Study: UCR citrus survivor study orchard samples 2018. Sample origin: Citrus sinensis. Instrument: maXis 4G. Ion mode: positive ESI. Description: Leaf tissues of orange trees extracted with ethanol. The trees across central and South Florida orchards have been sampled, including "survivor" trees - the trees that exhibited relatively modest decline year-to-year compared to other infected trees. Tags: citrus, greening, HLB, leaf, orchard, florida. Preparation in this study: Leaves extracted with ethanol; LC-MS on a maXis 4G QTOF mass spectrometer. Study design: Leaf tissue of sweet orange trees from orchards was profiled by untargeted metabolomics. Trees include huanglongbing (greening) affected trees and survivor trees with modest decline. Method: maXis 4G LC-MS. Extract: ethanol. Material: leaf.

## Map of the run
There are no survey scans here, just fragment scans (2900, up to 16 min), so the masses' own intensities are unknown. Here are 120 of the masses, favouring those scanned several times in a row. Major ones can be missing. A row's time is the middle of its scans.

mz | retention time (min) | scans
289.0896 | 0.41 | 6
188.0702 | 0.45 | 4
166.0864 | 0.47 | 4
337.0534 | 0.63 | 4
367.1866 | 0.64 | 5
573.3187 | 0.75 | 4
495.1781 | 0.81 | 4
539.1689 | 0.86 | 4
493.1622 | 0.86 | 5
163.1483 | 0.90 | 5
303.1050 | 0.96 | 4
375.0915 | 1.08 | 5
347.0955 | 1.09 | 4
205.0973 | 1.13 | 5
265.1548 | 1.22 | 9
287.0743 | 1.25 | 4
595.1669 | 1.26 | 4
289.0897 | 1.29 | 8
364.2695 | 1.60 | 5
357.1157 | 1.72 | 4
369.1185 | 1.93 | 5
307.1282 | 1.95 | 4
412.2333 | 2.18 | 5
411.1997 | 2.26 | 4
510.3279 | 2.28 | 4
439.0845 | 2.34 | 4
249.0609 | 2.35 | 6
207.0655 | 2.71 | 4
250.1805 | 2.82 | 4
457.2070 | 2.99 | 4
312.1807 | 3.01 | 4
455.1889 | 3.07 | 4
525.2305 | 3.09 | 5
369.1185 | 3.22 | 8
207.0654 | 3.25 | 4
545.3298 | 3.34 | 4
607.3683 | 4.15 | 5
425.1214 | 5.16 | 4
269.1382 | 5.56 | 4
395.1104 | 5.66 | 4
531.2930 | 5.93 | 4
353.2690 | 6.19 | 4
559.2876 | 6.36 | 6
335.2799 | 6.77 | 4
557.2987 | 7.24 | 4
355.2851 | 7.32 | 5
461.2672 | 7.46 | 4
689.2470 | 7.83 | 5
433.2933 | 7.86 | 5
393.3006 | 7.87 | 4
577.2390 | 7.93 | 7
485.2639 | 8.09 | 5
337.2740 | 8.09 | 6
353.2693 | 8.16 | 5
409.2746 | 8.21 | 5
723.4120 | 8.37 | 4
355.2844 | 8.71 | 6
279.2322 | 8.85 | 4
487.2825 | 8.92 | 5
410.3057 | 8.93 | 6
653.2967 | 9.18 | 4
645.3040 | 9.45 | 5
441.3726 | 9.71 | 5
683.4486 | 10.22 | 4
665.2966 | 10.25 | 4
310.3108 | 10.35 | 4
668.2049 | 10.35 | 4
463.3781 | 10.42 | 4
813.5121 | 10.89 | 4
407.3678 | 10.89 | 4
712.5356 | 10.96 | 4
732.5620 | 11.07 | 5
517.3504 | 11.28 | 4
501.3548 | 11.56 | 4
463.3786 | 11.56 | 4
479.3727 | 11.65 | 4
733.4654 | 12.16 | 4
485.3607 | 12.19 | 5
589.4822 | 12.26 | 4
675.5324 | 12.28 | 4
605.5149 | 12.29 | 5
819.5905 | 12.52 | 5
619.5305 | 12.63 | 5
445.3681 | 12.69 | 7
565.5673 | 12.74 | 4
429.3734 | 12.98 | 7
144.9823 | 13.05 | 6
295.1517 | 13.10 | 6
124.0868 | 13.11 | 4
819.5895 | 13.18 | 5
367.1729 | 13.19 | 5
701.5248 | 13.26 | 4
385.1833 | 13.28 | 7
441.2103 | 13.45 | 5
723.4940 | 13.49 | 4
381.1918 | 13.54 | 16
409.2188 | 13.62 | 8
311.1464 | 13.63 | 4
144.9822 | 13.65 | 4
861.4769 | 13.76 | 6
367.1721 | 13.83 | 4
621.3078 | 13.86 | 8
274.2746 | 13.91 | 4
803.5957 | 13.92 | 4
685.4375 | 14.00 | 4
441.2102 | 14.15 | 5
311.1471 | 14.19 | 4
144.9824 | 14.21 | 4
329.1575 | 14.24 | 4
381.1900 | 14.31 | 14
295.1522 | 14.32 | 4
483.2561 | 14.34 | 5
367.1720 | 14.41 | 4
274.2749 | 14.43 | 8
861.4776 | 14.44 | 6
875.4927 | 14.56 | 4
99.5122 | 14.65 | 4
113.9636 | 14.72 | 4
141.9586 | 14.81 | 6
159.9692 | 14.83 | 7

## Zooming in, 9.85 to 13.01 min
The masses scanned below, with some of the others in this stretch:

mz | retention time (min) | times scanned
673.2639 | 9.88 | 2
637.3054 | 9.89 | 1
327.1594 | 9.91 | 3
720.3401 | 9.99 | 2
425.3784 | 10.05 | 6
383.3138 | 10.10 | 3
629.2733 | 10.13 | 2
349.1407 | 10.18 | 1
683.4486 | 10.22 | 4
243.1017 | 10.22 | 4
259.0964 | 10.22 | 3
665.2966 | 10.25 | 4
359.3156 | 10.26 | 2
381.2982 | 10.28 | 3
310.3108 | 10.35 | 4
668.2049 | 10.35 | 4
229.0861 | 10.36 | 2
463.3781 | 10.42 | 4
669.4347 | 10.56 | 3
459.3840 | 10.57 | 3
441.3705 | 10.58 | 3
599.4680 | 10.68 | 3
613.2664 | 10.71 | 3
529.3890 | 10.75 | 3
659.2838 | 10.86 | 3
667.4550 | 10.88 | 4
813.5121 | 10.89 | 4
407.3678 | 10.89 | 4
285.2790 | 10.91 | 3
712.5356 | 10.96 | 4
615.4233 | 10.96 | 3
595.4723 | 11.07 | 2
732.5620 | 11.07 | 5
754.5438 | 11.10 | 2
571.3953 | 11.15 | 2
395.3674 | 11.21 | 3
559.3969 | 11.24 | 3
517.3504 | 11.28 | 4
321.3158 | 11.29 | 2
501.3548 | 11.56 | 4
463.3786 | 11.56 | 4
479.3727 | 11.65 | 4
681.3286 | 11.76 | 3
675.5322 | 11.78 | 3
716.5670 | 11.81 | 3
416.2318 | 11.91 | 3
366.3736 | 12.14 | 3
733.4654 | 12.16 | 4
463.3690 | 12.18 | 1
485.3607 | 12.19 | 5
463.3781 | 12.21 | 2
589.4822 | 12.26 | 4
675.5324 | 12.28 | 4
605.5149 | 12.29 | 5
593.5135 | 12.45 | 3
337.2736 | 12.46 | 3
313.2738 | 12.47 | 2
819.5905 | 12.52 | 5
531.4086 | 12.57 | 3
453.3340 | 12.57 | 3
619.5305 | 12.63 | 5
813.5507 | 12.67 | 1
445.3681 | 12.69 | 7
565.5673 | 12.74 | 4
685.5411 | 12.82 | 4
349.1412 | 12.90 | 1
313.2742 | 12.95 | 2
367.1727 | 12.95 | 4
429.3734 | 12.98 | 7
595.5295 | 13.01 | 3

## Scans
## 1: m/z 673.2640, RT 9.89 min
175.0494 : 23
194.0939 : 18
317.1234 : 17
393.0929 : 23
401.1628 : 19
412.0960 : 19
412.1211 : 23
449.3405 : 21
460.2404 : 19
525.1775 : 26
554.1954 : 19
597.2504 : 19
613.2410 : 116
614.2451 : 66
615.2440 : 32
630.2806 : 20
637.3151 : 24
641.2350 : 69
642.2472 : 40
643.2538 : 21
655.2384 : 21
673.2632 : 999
Tentative composition C36H42NaO11+. A better scan would help confirm this.

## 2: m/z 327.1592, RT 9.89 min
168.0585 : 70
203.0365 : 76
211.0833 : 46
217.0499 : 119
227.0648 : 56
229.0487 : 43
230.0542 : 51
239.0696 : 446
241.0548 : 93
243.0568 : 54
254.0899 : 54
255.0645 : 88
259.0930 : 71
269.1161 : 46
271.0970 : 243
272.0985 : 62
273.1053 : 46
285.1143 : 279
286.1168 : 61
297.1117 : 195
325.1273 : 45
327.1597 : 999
Composition C20H23O4+; not identified further. A better scan would help confirm this.
Structure candidates for C20H22O4 [M+H]+, most likely first: Dentatin, C=CC(C)(C)c1c2c(c(OC)c3ccc(=O)oc13)C=CC(C)(C)O2 (0.27); Dehydrodieugenol, C=CCc1cc(OC)c(O)c(-c2cc(CC=C)cc(OC)c2O)c1 (0.09); C=CCc1cc(OC)c(O)c(-c2cc(CC=C)c(O)c(OC)c2)c1 (0.07); C=CCc1cc(O)c(-c2c(O)cc(CC=C)cc2OC)c(OC)c1 (0.04); other (0.53)
Fragment ions: 217.0499 C12H9O4+ (loss of C8H14); 229.0487 C13H9O4+ (loss of C7H14); 239.0696 C15H11O3+ (loss of C5H12O); 255.0645 C15H11O4+ (loss of C5H12); 269.1161 C17H17O3+ (loss of C3H6O); 271.0970 C16H15O4+ (loss of C4H8); 297.1117 C18H17O4+ (loss of C2H6); 327.1597 precursor

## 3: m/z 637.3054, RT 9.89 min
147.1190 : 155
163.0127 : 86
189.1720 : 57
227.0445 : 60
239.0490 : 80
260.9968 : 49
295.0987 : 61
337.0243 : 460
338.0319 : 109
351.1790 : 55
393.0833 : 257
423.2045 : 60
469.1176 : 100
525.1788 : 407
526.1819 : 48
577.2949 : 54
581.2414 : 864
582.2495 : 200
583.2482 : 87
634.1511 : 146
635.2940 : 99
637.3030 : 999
Tentative composition C33H51O8P2+.
Structure candidates for C33H50O8P2 [M+H]+, most likely first: CC(C)(C)c1ccc(OP2(=O)OCC3(CO2)COP(=O)(Oc2ccc(C(C)(C)C)cc2C(C)(C)C)OC3)c(C(C)(C)C)c1 (0.47); other (0.53)
Fragment ions: 338.0319 C11H16O8P2+•; 423.2045 C19H37O6P2+; 469.1176 C21H27O8P2+ (loss of C12H24); 525.1788 C25H35O8P2+ (loss of C8H16); 581.2414 C29H43O8P2+ (loss of C4H8); 582.2495 C29H44O8P2+•; 637.3030 precursor

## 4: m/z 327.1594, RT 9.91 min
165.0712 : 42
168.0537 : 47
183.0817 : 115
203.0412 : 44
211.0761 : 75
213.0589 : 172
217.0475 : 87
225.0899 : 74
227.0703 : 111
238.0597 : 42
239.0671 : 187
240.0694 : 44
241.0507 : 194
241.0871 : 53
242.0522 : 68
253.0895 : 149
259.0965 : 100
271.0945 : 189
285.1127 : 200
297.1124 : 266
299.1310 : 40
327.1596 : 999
Composition C20H23O4+; not identified further. A better scan would help confirm this.

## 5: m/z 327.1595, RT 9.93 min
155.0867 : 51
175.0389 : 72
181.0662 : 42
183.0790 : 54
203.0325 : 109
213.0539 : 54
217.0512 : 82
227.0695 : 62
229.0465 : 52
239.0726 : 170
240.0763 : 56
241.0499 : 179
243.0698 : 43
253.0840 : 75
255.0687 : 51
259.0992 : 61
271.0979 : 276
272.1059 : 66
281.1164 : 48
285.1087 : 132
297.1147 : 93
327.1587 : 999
Composition C20H23O4+; not identified further. A better scan would help confirm this.

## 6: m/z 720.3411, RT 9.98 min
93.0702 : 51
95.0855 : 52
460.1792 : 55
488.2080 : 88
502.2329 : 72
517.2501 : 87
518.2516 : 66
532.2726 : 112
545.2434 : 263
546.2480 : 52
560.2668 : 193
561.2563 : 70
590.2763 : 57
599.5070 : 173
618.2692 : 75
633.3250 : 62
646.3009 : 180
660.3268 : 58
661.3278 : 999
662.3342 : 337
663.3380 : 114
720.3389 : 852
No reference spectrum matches. No confident formula. By mass alone: 95.0855 C7H11+, 93.0702 C7H9+.

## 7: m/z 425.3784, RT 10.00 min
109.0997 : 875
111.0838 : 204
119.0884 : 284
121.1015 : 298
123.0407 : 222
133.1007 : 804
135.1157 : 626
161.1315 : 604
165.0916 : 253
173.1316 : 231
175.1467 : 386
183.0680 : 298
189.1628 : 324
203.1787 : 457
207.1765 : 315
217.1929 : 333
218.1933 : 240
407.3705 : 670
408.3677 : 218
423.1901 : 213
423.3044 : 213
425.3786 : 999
Composition C30H49O+; not identified further.

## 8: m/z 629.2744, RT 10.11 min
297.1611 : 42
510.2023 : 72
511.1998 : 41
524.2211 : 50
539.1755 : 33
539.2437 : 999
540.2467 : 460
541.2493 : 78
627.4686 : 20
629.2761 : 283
Ion C36H38N4NaO5+, likely [M+Na]+ of C36H38N4O5; structure open.
Fragment ions: 524.2211 C34H31NNaO3+ (loss of C2H7N3O2); 629.2761 precursor

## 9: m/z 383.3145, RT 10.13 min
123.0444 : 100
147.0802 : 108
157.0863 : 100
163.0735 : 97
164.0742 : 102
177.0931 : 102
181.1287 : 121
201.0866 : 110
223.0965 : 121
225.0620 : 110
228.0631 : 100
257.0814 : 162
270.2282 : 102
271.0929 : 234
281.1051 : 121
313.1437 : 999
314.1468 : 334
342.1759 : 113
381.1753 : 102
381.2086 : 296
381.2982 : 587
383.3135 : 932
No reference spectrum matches. No confident formula. By mass alone: 157.0863 C8H13O3+, 123.0444 C7H7O2+.

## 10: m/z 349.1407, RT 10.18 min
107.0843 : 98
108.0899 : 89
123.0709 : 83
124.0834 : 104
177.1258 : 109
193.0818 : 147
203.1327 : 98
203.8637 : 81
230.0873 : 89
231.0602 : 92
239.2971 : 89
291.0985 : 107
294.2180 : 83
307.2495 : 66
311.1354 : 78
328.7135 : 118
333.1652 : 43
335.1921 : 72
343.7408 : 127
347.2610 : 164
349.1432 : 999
Tentative composition C20H22NaO4+. A better scan would help confirm this.

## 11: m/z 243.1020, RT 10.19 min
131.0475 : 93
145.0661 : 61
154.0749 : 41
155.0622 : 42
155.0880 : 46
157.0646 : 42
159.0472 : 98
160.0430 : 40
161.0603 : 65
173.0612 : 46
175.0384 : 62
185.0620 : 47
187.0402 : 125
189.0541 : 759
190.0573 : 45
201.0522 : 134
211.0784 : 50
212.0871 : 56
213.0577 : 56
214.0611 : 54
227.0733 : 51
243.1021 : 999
Composition C15H15O3+; not identified further. A better scan would help confirm this.
Structure candidates for C15H16O4 [M+H-H2O]+, most likely first: Auraptenol, C=C(C)C(O)Cc1c(OC)ccc2ccc(=O)oc12 (0.19); Micromarin F, COc1ccc2ccc(=O)oc2c1CC=C(C)CO (0.08); other (0.73)
Fragment ions: 157.0646 C11H9O+ (loss of C4H6O2); 161.0603 C10H9O2+ (loss of C5H6O); 175.0384 C10H7O3+ (loss of C5H8); 189.0541 C11H9O3+ (loss of C4H6); 243.1021 precursor

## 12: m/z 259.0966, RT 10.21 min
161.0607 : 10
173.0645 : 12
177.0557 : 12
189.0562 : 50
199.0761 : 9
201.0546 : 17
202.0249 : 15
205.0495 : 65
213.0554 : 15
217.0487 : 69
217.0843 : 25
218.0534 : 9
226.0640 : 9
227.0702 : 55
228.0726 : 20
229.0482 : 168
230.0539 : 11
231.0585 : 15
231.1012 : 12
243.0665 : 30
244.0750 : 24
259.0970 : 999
Tentative composition C15H15O4+. Possibly formed in the source.

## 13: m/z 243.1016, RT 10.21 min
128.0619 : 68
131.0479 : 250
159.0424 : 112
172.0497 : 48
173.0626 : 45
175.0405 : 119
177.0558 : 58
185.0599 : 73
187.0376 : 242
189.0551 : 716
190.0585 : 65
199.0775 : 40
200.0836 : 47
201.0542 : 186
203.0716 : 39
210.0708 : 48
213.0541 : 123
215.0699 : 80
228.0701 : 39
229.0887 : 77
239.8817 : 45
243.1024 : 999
Composition C15H15O3+; not identified further. A better scan would help confirm this.
Fragment ions: 185.0599 C12H9O2+ (loss of C3H6O); 189.0551 C11H9O3+ (loss of C4H6); 201.0542 C12H9O3+ (loss of C3H6); 213.0541 C13H9O3+ (loss of C2H6); 215.0699 C13H11O3+ (loss of C2H4); 243.1024 precursor

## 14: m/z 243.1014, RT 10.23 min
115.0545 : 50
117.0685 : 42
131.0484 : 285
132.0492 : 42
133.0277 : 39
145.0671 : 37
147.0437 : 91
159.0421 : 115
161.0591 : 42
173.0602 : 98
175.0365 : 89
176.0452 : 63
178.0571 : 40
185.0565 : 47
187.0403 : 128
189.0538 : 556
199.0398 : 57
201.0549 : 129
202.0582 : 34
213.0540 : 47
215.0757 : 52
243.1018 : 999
Composition C15H15O3+; not identified further.
Fragment ions: 115.0545 C9H7+ (loss of C6H8O3); 131.0484 C9H7O+ (loss of C6H8O2); 133.0277 C8H5O2+ (loss of C7H10O); 147.0437 C9H7O2+ (loss of C6H8O); 161.0591 C10H9O2+ (loss of C5H6O); 173.0602 C11H9O2+ (loss of C4H6O); 189.0538 C11H9O3+ (loss of C4H6); 199.0398 C12H7O3+ (loss of C3H8); 201.0549 C12H9O3+ (loss of C3H6); 213.0540 C13H9O3+ (loss of C2H6); 243.1018 precursor

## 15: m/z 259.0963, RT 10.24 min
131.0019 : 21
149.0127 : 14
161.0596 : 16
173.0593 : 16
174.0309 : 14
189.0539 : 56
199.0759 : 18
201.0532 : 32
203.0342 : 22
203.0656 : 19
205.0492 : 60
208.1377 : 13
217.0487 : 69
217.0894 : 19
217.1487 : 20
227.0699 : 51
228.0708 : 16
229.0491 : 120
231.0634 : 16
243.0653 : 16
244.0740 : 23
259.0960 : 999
Composition C15H15O4+; not identified further.
Fragment ions: 161.0596 C10H9O2+ (loss of C5H6O2); 173.0593 C11H9O2+ (loss of C4H6O2); 174.0309 C10H6O3+•; 189.0539 C11H9O3+ (loss of C4H6O); 199.0759 C13H11O2+ (loss of C2H4O2); 203.0342 C11H7O4+ (loss of C4H8); 205.0492 C11H9O4+ (loss of C4H6); 217.0487 C12H9O4+ (loss of C3H6); 227.0699 C14H11O3+ (loss of CH4O); 229.0491 C13H9O4+ (loss of C2H6); 243.0653 C14H11O4+ (loss of CH4); 244.0740 C14H12O4+•; 259.0960 precursor

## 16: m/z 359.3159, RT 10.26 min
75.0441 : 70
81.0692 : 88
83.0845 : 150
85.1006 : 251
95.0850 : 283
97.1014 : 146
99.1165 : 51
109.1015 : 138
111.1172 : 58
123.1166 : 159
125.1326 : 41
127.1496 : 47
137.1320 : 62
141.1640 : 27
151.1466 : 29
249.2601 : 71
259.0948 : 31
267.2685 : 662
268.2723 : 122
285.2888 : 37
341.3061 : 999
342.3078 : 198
C21H42O4, [M+H]+: MG 18:0 or an isomer (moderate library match).
Fragment ions: 75.0441 C3H7O2+; 81.0692 C6H9+; 83.0845 C6H11+; 85.1006 C6H13+; 95.0850 C7H11+; 97.1014 C7H13+; 99.1165 C7H15+; 109.1015 C8H13+; 111.1172 C8H15+; 123.1166 C9H15+; 125.1326 C9H17+; 137.1320 C10H17+; 267.2685 C18H35O+ (loss of C3H8O3); 341.3061 C21H41O3+ (loss of H2O)

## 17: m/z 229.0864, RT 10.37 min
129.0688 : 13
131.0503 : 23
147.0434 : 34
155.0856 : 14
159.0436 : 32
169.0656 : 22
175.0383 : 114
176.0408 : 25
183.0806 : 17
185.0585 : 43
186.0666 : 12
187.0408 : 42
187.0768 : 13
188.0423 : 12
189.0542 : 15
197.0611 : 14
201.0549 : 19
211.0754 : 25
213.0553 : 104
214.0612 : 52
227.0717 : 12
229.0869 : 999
Composition C14H13O3+; not identified further. Possibly formed in the source.
Fragment ions: 147.0434 C9H7O2+ (loss of C5H6O); 155.0856 C12H11+ (loss of C2H2O3); 159.0436 C10H7O2+ (loss of C4H6O); 169.0656 C12H9O+ (loss of C2H4O2); 175.0383 C10H7O3+ (loss of C4H6); 183.0806 C13H11O+ (loss of CH2O2); 186.0666 C12H10O2+•; 189.0542 C11H9O3+ (loss of C3H4); 201.0549 C12H9O3+ (loss of C2H4); 211.0754 C14H11O2+ (loss of H2O); 213.0553 C13H9O3+ (loss of CH4); 229.0869 precursor

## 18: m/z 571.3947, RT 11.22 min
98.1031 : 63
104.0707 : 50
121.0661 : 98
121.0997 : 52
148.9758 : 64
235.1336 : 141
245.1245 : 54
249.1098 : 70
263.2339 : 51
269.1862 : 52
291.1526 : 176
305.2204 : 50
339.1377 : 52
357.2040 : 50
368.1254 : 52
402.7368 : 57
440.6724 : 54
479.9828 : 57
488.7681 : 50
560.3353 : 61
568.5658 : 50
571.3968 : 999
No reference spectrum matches. No confident formula. By mass alone: 104.0707 C4H10NO2+.

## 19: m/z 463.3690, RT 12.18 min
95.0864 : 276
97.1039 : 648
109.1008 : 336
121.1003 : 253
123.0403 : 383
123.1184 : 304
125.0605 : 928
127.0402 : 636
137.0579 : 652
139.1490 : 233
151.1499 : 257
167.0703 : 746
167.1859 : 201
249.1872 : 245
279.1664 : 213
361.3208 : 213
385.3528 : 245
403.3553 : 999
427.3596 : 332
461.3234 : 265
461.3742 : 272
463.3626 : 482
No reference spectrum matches. No confident formula. By mass alone: 125.0605 C7H9O2+, 109.1008 C8H13+.

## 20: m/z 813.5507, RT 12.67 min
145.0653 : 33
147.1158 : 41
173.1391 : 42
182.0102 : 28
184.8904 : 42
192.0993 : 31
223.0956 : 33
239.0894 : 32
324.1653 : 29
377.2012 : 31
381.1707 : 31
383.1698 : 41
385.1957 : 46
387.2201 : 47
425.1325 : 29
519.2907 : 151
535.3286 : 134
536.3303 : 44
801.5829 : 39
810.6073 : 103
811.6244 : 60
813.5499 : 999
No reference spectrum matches. No confident formula. By mass alone: 173.1391 C7H17N4O+.

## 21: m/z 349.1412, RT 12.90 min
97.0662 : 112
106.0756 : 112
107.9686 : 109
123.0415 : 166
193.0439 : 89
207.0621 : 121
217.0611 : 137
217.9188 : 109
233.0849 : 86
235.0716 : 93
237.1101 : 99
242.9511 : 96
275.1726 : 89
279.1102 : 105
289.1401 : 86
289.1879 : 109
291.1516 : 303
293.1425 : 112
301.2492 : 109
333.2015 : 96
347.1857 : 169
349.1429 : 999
Tentative composition C20H22NaO4+.

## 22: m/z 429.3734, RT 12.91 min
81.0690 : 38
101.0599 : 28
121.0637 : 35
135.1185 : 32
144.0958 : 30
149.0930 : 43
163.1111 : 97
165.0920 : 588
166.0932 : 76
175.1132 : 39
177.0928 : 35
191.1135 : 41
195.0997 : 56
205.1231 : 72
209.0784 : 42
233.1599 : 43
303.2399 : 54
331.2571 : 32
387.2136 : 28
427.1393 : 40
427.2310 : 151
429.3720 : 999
Tentative composition C29H49O2+.

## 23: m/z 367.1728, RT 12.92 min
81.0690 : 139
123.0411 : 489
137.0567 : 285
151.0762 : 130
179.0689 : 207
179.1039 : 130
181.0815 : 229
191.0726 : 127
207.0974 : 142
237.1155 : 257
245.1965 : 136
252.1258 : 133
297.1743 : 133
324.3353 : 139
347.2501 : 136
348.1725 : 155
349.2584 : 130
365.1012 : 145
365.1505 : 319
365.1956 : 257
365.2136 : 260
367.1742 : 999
Tentative composition C17H28NaO7+. The call may need more than this one scan. Much of the strong signal is not assigned to this ion.

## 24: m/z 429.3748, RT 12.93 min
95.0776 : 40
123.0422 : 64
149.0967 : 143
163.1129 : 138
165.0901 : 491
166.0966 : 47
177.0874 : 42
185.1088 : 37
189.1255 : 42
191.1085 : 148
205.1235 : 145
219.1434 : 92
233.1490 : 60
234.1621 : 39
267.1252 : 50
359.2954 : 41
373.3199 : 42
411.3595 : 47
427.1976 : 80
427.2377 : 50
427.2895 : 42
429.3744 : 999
Composition C29H49O2+; not identified further. A better scan would help confirm this.

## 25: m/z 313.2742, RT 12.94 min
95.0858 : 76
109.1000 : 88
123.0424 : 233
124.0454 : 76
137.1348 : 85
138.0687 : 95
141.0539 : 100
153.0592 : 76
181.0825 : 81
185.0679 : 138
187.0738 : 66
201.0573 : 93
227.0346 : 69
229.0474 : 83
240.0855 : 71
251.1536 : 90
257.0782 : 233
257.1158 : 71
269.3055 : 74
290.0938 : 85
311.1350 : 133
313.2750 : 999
Tentative composition C19H37O3+. The call may need more than this one scan.

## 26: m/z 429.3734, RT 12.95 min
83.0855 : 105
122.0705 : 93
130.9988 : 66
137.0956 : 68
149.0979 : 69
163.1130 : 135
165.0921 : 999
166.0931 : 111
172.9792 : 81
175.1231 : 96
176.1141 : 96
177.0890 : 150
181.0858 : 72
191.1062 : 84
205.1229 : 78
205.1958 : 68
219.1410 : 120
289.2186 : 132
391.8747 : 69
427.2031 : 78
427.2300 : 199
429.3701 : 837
Composition C29H49O2+; not identified further.

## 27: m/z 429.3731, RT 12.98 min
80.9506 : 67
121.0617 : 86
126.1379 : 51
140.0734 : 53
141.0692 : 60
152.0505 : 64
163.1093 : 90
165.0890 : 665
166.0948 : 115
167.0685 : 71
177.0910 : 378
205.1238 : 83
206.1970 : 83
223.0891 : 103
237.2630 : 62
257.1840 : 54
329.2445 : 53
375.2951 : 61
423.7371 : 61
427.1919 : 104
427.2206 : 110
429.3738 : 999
Composition C29H49O2+; not identified further.

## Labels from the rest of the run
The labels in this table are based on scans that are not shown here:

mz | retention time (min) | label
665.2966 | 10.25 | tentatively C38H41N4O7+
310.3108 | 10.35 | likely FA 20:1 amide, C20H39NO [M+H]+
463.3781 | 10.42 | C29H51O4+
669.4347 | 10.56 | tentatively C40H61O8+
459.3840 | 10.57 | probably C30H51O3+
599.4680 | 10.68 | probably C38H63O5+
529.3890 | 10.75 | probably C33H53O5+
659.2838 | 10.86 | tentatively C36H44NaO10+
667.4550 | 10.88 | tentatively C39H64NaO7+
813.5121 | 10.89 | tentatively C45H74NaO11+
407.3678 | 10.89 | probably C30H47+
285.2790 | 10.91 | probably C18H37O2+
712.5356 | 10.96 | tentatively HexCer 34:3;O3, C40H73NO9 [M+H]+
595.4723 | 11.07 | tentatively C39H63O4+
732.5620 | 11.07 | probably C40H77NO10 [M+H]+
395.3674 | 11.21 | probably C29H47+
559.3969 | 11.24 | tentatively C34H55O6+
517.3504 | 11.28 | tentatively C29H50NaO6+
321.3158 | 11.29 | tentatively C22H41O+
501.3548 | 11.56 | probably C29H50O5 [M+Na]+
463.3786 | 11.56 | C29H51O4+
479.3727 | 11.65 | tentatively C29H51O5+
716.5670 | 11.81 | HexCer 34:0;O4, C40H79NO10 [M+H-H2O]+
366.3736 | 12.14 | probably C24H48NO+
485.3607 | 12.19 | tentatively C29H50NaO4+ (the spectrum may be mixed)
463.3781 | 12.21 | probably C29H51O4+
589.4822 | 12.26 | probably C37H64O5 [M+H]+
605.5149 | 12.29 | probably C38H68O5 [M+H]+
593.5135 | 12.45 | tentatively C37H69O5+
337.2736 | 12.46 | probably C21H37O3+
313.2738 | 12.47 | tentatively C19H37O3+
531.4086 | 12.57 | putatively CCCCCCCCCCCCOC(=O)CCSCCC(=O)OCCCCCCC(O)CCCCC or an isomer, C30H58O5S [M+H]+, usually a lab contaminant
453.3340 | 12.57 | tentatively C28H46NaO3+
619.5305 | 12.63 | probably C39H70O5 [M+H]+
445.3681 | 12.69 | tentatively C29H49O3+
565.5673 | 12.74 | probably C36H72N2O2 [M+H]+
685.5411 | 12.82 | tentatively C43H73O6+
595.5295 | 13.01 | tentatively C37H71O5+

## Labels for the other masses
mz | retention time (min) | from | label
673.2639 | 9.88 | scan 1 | tentatively C36H42NaO11+
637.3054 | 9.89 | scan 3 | tentatively C33H51O8P2+
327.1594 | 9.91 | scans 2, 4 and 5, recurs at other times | probably C20H23O4+ (perhaps background, or a peak's tail)
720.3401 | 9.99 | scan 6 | no label
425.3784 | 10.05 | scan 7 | probably C30H49O+
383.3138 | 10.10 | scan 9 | no label
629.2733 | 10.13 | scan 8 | probably C36H38N4O5 [M+Na]+
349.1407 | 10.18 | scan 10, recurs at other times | tentatively C20H22NaO4+ (perhaps background, or a peak's tail)
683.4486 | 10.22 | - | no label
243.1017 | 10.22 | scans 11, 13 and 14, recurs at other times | probably C15H15O3+ (perhaps background, or a peak's tail)
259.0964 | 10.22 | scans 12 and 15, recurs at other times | tentatively C15H15O4+ (perhaps background, or a peak's tail)
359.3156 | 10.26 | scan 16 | tentatively MG 18:0 or an isomer, C21H42O4 [M+H]+
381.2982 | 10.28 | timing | probably [M+Na]+ of the molecule that gives 359.3156 (tentatively MG 18:0 or an isomer)
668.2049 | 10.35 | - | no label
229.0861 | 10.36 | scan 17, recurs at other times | C14H13O3+ (perhaps background, or a peak's tail)
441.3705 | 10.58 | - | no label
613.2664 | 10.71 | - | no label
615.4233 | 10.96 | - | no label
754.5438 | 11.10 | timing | probably [M+Na]+ of the molecule that gives 732.5620 (C40H77NO10)
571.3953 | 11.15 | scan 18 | no label
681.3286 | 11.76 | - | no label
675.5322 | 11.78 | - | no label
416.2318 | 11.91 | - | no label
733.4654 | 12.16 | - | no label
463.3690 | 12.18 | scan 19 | no label
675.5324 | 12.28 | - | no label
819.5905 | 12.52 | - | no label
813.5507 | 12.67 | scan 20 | no label
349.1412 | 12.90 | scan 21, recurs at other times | tentatively C20H22NaO4+ (perhaps background, or a peak's tail)
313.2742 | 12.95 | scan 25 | tentatively C19H37O3+
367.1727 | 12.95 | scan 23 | tentatively C17H28NaO7+ (the spectrum may be mixed)
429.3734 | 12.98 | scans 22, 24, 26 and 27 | tentatively C29H49O2+

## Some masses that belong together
- At 10.26 min, 2 masses probably come from one molecule, tentatively MG 18:0 or an isomer (C21H42O4): 359.3156 [M+H]+ and 381.2982 [M+Na]+.
- At 11.07 min, 2 masses probably come from one molecule, C40H77NO10: 732.5620 [M+H]+ and 754.5438 [M+Na]+.